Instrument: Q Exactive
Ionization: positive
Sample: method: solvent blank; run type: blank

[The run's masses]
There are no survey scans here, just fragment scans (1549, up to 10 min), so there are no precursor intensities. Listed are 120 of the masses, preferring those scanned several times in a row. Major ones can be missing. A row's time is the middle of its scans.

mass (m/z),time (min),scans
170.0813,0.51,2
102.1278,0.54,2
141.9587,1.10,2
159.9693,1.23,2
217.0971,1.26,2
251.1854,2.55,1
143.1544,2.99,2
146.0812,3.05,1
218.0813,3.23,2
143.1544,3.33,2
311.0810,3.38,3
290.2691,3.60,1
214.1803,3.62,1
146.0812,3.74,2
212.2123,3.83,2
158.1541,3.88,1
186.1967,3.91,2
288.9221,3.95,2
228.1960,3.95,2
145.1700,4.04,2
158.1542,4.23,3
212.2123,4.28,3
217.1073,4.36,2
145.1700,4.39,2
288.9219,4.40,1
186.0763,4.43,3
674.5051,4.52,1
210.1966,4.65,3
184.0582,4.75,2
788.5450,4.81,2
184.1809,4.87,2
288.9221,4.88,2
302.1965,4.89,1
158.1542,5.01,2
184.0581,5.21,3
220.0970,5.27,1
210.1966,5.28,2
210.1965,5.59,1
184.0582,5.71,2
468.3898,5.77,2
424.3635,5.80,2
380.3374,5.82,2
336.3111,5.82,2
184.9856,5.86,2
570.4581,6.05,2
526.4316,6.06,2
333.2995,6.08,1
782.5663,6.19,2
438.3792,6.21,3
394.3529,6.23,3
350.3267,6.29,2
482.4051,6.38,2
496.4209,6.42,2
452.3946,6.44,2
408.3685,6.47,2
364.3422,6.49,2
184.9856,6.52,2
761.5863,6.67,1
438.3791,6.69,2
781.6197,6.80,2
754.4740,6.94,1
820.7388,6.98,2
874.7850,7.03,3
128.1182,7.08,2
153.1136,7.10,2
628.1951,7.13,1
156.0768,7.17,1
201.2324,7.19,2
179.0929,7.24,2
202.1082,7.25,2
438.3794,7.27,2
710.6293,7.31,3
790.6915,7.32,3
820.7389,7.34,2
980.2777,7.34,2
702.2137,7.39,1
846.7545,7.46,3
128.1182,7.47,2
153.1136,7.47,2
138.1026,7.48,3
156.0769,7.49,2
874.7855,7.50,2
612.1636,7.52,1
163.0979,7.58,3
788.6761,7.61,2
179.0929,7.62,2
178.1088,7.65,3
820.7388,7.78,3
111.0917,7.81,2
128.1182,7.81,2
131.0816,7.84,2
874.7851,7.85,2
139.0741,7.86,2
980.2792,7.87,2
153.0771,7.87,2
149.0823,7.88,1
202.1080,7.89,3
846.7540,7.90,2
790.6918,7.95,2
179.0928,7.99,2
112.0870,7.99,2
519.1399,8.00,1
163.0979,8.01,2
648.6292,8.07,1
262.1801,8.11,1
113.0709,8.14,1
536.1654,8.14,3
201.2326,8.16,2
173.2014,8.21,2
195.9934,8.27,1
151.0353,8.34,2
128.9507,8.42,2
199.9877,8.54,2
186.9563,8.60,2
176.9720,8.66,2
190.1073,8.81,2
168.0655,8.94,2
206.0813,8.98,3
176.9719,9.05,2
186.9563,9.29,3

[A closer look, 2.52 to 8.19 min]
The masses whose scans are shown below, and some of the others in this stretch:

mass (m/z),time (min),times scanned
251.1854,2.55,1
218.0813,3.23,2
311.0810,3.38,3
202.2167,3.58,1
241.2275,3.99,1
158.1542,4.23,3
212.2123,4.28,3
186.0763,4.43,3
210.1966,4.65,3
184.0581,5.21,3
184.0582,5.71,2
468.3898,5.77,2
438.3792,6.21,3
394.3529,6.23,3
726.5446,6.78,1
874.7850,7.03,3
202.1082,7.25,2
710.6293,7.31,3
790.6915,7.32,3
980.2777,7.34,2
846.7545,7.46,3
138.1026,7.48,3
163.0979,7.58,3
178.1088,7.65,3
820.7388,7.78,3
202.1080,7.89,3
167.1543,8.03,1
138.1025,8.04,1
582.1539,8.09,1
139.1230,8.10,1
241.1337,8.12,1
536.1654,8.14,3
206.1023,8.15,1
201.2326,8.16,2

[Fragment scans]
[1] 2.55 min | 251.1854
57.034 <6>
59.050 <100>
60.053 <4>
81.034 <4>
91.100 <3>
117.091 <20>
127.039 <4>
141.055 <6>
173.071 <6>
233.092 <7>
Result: Likely formula C12H26O5 ([M+H]+, ion C12H27O5+). Confidence 0.94. Likely class: Organooxygen compounds.
Structure candidates for C12H26O5 [M+H]+, most likely first:
  Tetrapropylene glycol, CC(O)COC(C)COC(C)COC(C)CO: 52%
  CC(O)COC(C)COCC(C)OCC(C)O: 5%
  1-[2-[2-(2-hydroxypropoxy)propoxy]propoxy]propan-2-ol, CC(O)COCC(C)OCC(C)OCC(C)O: 5%
  CC(O)COCC(C)OC(C)COCC(C)O: 5%
  not listed: 33%
Fragment ions:
  57.034 C3H5O+
  59.050 C3H7O+ loss of C9H20O4
  117.091 C6H13O2+ loss of C6H14O3

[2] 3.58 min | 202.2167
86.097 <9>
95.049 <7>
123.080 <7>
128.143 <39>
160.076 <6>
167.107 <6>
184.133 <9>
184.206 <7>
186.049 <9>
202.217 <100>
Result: Composition C12H28NO+; not identified further. Confidence 0.94.
Fragment ions:
  86.097 C5H12N+ loss of C7H16O
  128.143 C8H18N+ loss of C4H10O
  184.206 C12H26N+ loss of H2O
  202.217 precursor

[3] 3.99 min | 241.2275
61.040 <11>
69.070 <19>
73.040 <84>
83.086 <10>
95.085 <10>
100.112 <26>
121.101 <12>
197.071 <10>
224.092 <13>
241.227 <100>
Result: Composition C14H29N2O+; not identified further. Confidence 0.99.
Fragment ions:
  69.070 C5H9+ loss of C9H20N2O
  73.040 C2H5N2O+ loss of C12H24
  83.086 C6H11+ loss of C8H18N2O
  95.085 C7H11+ loss of C7H18N2O
  100.112 C6H14N+ loss of C8H15NO
  121.101 C9H13+
  241.227 precursor

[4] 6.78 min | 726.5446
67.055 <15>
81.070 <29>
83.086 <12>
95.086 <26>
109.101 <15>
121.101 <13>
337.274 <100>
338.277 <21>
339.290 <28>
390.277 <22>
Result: Likely formula C41H76NO7P ([M+H]+, ion C41H77NO7P+). Confidence 0.91. Likely class: Glycerophospholipids.
Fragment ions:
  67.055 C5H7+
  81.070 C6H9+
  83.086 C6H11+
  95.086 C7H11+
  109.101 C8H13+
  121.101 C9H13+
  337.274 C21H37O3+
  339.290 C21H39O3+
  390.277 C20H41NO4P+

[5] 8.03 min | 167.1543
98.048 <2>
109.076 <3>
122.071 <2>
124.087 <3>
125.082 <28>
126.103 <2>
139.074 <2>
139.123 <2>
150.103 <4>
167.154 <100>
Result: Best ion formula, uncertain: C10H19N2+. This ion alone may not settle the call.

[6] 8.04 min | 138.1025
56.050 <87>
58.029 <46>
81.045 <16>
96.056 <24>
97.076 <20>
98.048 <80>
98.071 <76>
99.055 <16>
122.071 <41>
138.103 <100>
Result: Likely formula C7H11N3 ([M+H]+, ion C7H12N3+). Confidence 0.81.
Fragment ions:
  56.050 C3H6N+ loss of C4H6N2
  81.045 C4H5N2+ loss of C3H7N
  96.056 C4H6N3+ loss of C3H6
  97.076 C5H9N2+ loss of C2H3N
  98.071 C4H8N3+ loss of C3H4
  122.071 C6H8N3+ loss of CH4
  138.103 precursor

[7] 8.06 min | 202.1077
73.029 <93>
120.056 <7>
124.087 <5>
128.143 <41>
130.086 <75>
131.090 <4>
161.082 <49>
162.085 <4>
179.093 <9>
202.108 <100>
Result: Composition C9H16NO4+; not identified further. A better scan would help confirm this. Confidence 0.98.
Fragment ions:
  73.029 C3H5O2+ loss of C6H11NO2
  130.086 C6H12NO2+ loss of C3H4O2
  202.108 precursor

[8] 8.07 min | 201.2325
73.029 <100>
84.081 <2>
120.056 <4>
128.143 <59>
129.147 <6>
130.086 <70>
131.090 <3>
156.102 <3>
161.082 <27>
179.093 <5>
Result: Best ion formula, uncertain: C12H29N2+. A better scan would help confirm this. Much of the strong signal is not assigned to this ion.

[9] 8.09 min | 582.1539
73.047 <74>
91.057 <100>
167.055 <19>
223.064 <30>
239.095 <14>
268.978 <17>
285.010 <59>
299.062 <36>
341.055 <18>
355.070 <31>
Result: Reads as siloxane background ion. Confidence 0.95.

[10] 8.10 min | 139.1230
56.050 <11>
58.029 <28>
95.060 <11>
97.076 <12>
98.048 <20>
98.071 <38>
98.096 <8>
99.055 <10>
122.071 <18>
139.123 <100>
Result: Best ion formula, uncertain: C8H15N2+. A better scan would help confirm this.

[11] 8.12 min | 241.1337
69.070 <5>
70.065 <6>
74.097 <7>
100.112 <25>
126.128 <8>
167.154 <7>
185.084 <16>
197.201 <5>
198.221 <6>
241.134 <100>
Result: Best ion formula, uncertain: C15H17N2O+.

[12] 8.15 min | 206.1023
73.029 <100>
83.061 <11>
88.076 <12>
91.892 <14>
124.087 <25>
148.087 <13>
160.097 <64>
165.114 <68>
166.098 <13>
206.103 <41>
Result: Likely formula C8H15NO5 ([M+H]+, ion C8H16NO5+). Confidence 0.76. Likely class: Carboxylic acids and derivatives.
Fragment ions:
  73.029 C3H5O2+ loss of C5H11NO3
  88.076 C4H10NO+ loss of C4H6O4
  160.097 C7H14NO3+ loss of CH2O2
  206.103 precursor

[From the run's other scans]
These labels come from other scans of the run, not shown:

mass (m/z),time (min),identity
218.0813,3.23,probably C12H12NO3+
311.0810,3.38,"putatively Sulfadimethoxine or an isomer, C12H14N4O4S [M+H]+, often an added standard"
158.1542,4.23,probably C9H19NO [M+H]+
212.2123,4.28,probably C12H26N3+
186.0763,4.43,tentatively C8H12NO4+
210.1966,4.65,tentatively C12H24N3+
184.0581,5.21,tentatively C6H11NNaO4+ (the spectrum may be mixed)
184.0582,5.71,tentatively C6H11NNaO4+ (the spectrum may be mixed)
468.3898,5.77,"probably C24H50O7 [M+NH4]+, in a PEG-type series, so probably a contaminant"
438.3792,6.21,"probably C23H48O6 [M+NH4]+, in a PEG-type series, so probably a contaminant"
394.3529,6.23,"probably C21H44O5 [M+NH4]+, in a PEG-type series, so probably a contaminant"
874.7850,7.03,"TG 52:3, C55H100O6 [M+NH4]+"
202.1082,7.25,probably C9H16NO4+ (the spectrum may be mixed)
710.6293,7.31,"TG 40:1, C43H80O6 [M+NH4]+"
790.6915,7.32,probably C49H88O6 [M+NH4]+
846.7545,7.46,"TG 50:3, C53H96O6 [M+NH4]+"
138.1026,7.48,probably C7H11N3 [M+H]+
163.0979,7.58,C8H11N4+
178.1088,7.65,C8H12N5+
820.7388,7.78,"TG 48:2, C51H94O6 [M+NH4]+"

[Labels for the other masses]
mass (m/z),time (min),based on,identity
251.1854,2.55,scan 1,probably C12H26O5 [M+H]+
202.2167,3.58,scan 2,C12H28NO+
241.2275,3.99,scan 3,C14H29N2O+
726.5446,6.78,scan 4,probably C41H76NO7P [M+H]+
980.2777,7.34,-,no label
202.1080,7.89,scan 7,probably C9H16NO4+
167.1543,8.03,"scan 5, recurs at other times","tentatively C10H19N2+ (perhaps background, or a peak's tail)"
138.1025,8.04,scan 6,probably C7H11N3 [M+H]+
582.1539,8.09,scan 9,probably a siloxane background ion
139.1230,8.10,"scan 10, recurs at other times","tentatively C8H15N2+ (perhaps background, or a peak's tail)"
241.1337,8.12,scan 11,tentatively C15H17N2O+
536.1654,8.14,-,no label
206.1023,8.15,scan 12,probably C8H15NO5 [M+H]+
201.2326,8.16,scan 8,tentatively C12H29N2+ (the spectrum may be mixed)